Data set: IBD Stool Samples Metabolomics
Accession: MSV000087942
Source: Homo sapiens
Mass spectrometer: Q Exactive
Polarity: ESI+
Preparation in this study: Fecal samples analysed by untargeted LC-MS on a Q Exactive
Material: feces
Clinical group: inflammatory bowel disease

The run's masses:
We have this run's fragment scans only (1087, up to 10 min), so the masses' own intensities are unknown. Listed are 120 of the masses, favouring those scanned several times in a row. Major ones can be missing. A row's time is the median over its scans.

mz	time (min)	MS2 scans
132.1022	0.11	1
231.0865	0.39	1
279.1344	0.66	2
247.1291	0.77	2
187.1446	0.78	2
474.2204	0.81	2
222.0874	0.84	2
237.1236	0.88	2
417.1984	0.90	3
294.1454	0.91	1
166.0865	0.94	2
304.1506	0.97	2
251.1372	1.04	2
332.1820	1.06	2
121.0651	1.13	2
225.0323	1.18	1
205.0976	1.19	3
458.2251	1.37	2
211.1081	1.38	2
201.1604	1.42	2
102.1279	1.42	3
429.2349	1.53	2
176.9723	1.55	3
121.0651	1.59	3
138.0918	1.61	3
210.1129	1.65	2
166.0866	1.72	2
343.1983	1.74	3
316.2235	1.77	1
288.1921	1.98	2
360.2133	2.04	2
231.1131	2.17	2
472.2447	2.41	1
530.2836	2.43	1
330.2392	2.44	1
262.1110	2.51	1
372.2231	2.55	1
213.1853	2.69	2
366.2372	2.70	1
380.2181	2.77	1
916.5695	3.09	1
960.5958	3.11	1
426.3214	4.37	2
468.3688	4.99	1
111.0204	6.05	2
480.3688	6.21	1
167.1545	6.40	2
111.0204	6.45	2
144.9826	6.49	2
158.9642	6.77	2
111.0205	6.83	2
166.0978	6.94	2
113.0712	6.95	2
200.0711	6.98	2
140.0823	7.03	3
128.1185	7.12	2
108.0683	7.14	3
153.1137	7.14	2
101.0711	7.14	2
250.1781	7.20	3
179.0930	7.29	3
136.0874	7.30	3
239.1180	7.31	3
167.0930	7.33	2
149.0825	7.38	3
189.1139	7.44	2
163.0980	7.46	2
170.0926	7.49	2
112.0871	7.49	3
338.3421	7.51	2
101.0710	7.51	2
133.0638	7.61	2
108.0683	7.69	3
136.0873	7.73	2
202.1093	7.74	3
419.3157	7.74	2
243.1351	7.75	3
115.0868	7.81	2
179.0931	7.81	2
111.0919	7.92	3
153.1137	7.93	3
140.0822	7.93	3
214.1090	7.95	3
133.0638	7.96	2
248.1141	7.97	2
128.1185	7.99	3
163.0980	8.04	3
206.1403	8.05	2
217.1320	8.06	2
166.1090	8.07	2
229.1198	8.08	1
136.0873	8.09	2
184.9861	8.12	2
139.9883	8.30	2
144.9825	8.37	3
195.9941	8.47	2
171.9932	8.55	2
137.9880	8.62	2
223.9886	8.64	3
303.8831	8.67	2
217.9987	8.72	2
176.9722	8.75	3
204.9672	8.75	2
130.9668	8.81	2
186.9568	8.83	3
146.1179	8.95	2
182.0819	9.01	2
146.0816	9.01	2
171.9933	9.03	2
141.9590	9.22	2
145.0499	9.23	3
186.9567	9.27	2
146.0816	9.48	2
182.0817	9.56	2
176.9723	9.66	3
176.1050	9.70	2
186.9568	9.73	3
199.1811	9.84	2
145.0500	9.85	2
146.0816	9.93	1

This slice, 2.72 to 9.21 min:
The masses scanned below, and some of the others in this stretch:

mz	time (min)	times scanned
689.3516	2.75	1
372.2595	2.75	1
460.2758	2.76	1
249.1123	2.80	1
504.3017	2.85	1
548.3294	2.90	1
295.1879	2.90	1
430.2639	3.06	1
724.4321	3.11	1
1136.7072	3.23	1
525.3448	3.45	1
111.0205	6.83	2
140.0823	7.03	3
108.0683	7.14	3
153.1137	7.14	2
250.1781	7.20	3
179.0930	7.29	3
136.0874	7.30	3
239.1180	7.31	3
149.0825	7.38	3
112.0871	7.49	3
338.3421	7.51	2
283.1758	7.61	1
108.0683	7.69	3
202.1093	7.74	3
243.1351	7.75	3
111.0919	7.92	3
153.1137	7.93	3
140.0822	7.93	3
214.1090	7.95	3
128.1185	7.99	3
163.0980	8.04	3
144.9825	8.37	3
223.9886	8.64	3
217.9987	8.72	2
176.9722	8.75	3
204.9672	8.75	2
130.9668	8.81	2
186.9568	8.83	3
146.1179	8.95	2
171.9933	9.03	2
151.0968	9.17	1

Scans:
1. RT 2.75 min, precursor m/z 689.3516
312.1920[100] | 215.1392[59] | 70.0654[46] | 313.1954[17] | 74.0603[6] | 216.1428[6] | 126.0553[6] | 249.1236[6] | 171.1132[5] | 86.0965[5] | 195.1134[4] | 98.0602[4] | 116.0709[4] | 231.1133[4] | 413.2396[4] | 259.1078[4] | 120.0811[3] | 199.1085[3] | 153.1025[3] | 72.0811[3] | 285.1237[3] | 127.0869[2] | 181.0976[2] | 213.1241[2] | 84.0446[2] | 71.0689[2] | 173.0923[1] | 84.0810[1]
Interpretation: C33H49N6O10+; most likely C33H48N6O10 as [M+H]+. No structure assigned. (p = 0.99). Class: Polypeptides.
Structure candidates for C33H48N6O10 [M+H]+, most likely first:
- CC(C)C(NC(=O)C1CCCN1C(=O)C1CCCN1C(=O)C(NC(=O)C(Cc1ccccc1)NC(=O)C(N)CCC(=O)O)C(C)O)C(=O)O (in silico) (0.21)
- none of these (0.79)
Peak formulas, by exact mass:
- 70.0654 = C4H8N+
- 74.0603 = C3H8NO+
- 86.0965 = C5H12N+
- 98.0602 = C5H8NO+
- 126.0553 = C6H8NO2+
- 171.1132 = C8H15N2O2+
- 195.1134 = C10H15N2O2+
- 215.1392 = C10H19N2O3+
- 249.1236 = C13H17N2O3+
- 312.1920 = C15H26N3O4+

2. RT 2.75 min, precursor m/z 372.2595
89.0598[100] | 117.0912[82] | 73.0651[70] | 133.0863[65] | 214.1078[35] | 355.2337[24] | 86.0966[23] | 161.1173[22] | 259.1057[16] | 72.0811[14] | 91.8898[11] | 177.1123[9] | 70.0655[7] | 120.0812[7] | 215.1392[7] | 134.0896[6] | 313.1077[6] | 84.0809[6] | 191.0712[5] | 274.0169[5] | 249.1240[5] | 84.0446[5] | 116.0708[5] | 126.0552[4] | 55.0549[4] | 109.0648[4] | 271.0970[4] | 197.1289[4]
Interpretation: Composition C16H38NO8+; not identified further. (p = 1.00). Class: Organooxygen compounds.
Peak formulas, by exact mass:
- 55.0549 = C4H7+
- 73.0651 = C4H9O+
- 89.0598 = C4H9O2+
- 117.0912 = C6H13O2+
- 133.0863 = C6H13O3+
- 161.1173 = C8H17O3+
- 177.1123 = C8H17O4+
- 355.2337 = C16H35O8+ (loss of NH3)

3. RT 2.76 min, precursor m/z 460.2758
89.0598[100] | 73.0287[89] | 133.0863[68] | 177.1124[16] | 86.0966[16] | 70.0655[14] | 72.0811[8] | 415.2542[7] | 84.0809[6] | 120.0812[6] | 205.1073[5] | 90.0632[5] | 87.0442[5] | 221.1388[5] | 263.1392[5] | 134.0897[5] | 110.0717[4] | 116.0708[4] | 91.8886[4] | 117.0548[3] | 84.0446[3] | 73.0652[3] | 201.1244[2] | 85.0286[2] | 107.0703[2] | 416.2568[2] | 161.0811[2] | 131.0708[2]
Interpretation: C19H42NO11+; most likely C19H38O11 as [M+NH4]+. No structure assigned. (p = 0.93). Class: Carboxylic acids and derivatives.
Structure candidates for C19H38O11 [M+NH4]+, most likely first:
- O=COCCOCCOCCOCCOCCOCCOCCOCCOCCO (in silico) (0.21)
- none of these (0.79)
Peak formulas, by exact mass:
- 73.0287 = C3H5O2+
- 87.0442 = C4H7O2+
- 89.0598 = C4H9O2+
- 133.0863 = C6H13O3+
- 177.1124 = C8H17O4+
- 205.1073 = C9H17O5+
- 221.1388 = C10H21O5+
- 415.2542 = C18H39O10+ (loss of CH3NO)

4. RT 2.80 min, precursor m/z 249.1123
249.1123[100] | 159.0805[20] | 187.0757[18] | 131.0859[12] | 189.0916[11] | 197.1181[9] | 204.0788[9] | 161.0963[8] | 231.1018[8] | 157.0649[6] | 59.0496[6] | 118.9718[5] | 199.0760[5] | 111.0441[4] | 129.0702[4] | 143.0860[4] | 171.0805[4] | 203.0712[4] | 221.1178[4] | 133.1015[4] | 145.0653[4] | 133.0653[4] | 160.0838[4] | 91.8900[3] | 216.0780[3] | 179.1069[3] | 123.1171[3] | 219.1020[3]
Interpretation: Composition C14H17O4+; not identified further. (p = 1.00).
Peak formulas, by exact mass:
- 59.0496 = C3H7O+ (loss of C11H10O3)
- 111.0441 = C6H7O2+ (loss of C8H10O2)
- 129.0702 = C10H9+ (loss of C4H8O4)
- 131.0859 = C10H11+ (loss of C4H6O4)
- 133.0653 = C9H9O+ (loss of C5H8O3)
- 133.1015 = C10H13+ (loss of C4H4O4)
- 143.0860 = C11H11+ (loss of C3H6O4)
- 145.0653 = C10H9O+ (loss of C4H8O3)
- 157.0649 = C11H9O+ (loss of C3H8O3)
- 159.0805 = C11H11O+ (loss of C3H6O3)
- 161.0963 = C11H13O+ (loss of C3H4O3)
- 171.0805 = C12H11O+ (loss of C2H6O3)
- 179.1069 = C11H15O2+ (loss of C3H2O2)
- 187.0757 = C12H11O2+ (loss of C2H6O2)
- 189.0916 = C12H13O2+ (loss of C2H4O2)
- 199.0760 = C13H11O2+
- 203.0712 = C12H11O3+ (loss of C2H6O)
- 204.0788 = C12H12O3+•
- 216.0780 = C13H12O3+•
- 219.1020 = C13H15O3+ (loss of CH2O)
- 221.1178 = C13H17O3+ (loss of CO)
- 231.1018 = C14H15O3+ (loss of H2O)
- 249.1123 = precursor

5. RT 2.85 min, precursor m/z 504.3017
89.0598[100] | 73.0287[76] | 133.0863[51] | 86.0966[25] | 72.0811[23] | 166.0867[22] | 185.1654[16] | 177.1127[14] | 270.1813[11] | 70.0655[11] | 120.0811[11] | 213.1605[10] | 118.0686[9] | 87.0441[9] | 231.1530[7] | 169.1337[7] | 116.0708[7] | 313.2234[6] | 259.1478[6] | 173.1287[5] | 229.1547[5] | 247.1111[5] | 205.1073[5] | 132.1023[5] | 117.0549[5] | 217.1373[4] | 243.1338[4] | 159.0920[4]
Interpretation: By mass alone: 173.1287 C8H17N2O2+, 169.1337 C9H17N2O+, 166.0867 C9H12NO2+, 133.0863 C6H13O3+, 120.0811 C8H10N+, 116.0708 C5H10NO2+, 89.0598 C4H9O2+, 87.0441 C4H7O2+, 86.0966 C5H12N+, 73.0287 C3H5O2+, 72.0811 C4H10N+, 70.0655 C4H8N+. No formula scored well. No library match.

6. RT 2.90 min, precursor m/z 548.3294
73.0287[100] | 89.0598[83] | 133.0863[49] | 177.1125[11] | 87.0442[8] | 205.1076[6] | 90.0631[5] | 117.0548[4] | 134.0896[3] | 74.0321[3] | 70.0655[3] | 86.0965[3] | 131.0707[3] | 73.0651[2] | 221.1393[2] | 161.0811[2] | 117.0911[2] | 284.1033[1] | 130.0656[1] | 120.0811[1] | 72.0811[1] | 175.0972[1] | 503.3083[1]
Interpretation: C23H50NO13+; most likely C23H46O13 as [M+NH4]+. No structure assigned. (p = 0.88). Class: Carboxylic acids and derivatives.
Structure candidates for C23H46O13 [M+NH4]+, most likely first:
- O=COCCOCCOCCOCCOCCOCCOCCOCCOCCOCCOCCO (in silico) (0.20)
- none of these (0.80)
Peak formulas, by exact mass:
- 73.0287 = C3H5O2+
- 87.0442 = C4H7O2+
- 89.0598 = C4H9O2+
- 133.0863 = C6H13O3+
- 177.1125 = C8H17O4+
- 205.1076 = C9H17O5+

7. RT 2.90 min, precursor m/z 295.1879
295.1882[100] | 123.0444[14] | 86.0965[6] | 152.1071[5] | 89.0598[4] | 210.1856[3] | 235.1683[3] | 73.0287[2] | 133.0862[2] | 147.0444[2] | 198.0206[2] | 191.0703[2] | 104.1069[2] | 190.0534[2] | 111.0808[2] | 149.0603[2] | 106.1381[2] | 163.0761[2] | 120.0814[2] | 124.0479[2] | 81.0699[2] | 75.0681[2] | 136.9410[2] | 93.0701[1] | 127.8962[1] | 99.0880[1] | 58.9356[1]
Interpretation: By mass alone: 133.0862 C6H13O3+, 111.0808 C7H11O+, 104.1069 C5H14NO+, 93.0701 C7H9+, 89.0598 C4H9O2+, 86.0965 C5H12N+, 81.0699 C6H9+, 73.0287 C3H5O2+. No formula scored well. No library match.

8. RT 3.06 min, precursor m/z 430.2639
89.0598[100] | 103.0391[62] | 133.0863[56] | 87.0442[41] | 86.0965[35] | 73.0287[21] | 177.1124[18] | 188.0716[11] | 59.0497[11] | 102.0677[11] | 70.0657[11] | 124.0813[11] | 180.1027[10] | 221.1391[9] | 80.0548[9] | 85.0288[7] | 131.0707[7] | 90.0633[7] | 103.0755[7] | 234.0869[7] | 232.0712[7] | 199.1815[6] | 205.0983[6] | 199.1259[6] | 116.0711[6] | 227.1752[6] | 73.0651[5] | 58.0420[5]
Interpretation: Tentative composition C18H40NO10+. (p = 0.86).
Peak formulas, by exact mass:
- 59.0497 = C3H7O+
- 73.0287 = C3H5O2+
- 73.0651 = C4H9O+
- 85.0288 = C4H5O2+
- 87.0442 = C4H7O2+
- 89.0598 = C4H9O2+
- 103.0391 = C4H7O3+
- 103.0755 = C5H11O2+
- 131.0707 = C6H11O3+
- 133.0863 = C6H13O3+
- 177.1124 = C8H17O4+
- 180.1027 = C10H14NO2+
- 188.0716 = C11H10NO2+
- 221.1391 = C10H21O5+

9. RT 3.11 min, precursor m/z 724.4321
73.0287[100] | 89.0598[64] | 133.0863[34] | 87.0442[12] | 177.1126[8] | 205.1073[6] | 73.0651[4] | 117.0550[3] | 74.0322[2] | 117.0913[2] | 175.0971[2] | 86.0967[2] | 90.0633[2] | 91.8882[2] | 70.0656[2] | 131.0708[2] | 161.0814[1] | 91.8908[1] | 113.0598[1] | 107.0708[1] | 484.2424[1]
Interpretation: C31H66NO17+; most likely C31H62O17 as [M+NH4]+. No structure assigned. (p = 0.82). Class: Carboxylic acids and derivatives.
Structure candidates for C31H62O17 [M+NH4]+, most likely first:
- O=C(O)CCOCCOCCOCCOCCOCCOCCOCCOCCOCCOCCOCCOCCOCCOCCO (0.15)
- O=COCCOCCOCCOCCOCCOCCOCCOCCOCCOCCOCCOCCOCCOCCOCCO (in silico) (0.10)
- COC(=O)COCCOCCOCCOCCOCCOCCOCCOCCOCCOCCOCCOCCOCCOCCO (0.08)
- none of these (0.67)
Peak formulas, by exact mass:
- 73.0287 = C3H5O2+
- 73.0651 = C4H9O+
- 87.0442 = C4H7O2+
- 89.0598 = C4H9O2+
- 133.0863 = C6H13O3+
- 177.1126 = C8H17O4+
- 205.1073 = C9H17O5+

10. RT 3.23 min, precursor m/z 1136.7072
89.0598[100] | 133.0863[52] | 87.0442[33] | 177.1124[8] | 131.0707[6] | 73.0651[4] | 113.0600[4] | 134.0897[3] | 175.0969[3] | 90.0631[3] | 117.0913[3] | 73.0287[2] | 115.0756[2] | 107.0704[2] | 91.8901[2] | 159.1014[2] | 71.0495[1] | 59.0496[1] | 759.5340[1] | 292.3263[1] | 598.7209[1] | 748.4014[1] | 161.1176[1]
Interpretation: By mass alone: 133.0863 C6H13O3+, 131.0707 C6H11O3+, 89.0598 C4H9O2+, 87.0442 C4H7O2+. No formula scored well. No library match.

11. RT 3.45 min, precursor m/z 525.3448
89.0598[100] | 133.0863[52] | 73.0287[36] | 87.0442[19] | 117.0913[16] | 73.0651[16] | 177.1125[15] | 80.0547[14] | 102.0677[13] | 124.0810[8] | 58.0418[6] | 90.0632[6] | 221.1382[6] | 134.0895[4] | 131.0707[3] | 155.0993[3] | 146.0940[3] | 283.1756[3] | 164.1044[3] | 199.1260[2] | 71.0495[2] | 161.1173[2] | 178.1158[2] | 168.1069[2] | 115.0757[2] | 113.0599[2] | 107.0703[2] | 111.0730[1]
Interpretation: By mass alone: 133.0863 C6H13O3+, 117.0913 C6H13O2+, 89.0598 C4H9O2+, 87.0442 C4H7O2+, 73.0651 C4H9O+, 73.0287 C3H5O2+. No formula scored well. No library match.

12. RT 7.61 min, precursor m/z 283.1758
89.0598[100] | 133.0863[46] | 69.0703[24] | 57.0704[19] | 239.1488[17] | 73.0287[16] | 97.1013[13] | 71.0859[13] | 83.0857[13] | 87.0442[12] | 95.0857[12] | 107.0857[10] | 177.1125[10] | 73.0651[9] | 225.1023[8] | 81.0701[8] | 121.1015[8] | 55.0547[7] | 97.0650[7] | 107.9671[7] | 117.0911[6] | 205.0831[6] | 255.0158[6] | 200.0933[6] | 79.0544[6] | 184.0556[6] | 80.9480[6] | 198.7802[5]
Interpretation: [M+H]+ of C12H26O7, probably Hexaethylene glycol, OCCOCCOCCOCCOCCOCCO. (p = 0.90).
Structure candidates for C12H26O7 [M+H]+, most likely first:
- Hexaethylene glycol, OCCOCCOCCOCCOCCOCCO (0.90)
- none of these (0.10)
Peak formulas, by exact mass:
- 55.0547 = C4H7+
- 57.0704 = C4H9+
- 69.0703 = C5H9+
- 71.0859 = C5H11+
- 73.0287 = C3H5O2+
- 73.0651 = C4H9O+
- 79.0544 = C6H7+
- 81.0701 = C6H9+
- 83.0857 = C6H11+
- 87.0442 = C4H7O2+
- 89.0598 = C4H9O2+ (*CCOCCO)
- 95.0857 = C7H11+
- 97.0650 = C6H9O+
- 97.1013 = C7H13+
- 107.0857 = C8H11+
- 117.0911 = C6H13O2+ (loss of C6H14O5)
- 121.1015 = C9H13+
- 133.0863 = C6H13O3+ (*CCOCCOCCO)
- 177.1125 = C8H17O4+ (*CCOCCOCCOCCO)
- 239.1488 = C10H23O6+ (loss of C2H4O)

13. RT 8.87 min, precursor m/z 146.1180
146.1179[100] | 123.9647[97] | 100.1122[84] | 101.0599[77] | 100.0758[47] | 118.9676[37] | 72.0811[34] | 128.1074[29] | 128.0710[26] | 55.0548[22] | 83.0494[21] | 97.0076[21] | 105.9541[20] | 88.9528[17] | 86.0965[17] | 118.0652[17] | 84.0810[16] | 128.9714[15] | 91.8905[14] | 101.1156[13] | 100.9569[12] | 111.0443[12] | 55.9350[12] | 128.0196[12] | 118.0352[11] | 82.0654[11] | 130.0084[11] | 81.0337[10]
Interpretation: Composition C7H16NO2+; not identified further. (p = 0.99).
Peak formulas, by exact mass:
- 55.0548 = C4H7+ (loss of C3H9NO2)
- 72.0811 = C4H10N+ (loss of C3H6O2)
- 82.0654 = C5H8N+
- 83.0494 = C5H7O+
- 84.0810 = C5H10N+ (loss of C2H6O2)
- 86.0965 = C5H12N+ (loss of C2H4O2)
- 100.0758 = C5H10NO+ (loss of C2H6O)
- 100.1122 = C6H14N+ (loss of CH2O2)
- 101.0599 = C5H9O2+ (loss of C2H7N)
- 128.1074 = C7H14NO+ (loss of H2O)
- 146.1179 = precursor

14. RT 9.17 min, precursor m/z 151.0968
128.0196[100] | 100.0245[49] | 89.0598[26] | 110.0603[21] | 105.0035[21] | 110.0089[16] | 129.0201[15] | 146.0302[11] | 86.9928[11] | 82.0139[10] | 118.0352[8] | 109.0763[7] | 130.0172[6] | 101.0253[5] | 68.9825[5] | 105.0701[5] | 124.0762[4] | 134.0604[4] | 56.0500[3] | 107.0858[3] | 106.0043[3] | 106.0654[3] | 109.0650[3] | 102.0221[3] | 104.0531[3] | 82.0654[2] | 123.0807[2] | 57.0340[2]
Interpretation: C6H15O4+; most likely C6H14O4 as [M+H]+. No structure assigned. Much of the strong signal is not assigned to this ion.

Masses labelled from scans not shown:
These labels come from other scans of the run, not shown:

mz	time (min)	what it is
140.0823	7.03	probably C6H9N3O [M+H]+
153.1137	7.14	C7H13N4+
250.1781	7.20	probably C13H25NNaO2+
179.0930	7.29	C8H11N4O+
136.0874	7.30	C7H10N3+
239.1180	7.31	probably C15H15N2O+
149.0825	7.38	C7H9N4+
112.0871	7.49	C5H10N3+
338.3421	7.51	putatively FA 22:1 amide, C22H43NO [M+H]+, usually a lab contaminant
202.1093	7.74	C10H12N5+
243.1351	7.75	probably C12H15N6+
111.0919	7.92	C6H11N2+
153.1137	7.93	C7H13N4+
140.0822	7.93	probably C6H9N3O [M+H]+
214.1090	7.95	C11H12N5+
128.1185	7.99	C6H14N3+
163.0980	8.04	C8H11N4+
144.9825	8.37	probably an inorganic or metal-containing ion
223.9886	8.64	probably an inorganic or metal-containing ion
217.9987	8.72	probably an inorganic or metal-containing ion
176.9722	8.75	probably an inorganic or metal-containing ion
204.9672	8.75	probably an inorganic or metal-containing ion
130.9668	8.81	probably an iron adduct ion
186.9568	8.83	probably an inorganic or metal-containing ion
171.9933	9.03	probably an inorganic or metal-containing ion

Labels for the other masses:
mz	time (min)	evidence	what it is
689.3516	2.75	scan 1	probably C33H48N6O10 [M+H]+
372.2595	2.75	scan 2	C16H38NO8+, in a PEG-type series, so probably a contaminant
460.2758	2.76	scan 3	probably C19H38O11 [M+NH4]+, in a PEG-type series, so probably a contaminant
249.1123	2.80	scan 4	C14H17O4+
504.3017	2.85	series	likely an ethoxylated polymer, in a series with steps of C2H4O
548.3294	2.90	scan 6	probably C23H46O13 [M+NH4]+, in a PEG-type series, so probably a contaminant
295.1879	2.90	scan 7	unknown
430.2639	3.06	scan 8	tentatively C18H40NO10+
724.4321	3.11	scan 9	probably C31H62O17 [M+NH4]+
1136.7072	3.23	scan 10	unknown
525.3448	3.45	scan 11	unknown
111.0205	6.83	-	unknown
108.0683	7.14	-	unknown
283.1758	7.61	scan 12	likely Hexaethylene glycol, C12H26O7 [M+H]+, usually a lab contaminant
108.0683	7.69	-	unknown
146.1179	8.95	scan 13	C7H16NO2+
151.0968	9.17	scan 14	probably C6H14O4 [M+H]+ (the spectrum may be mixed)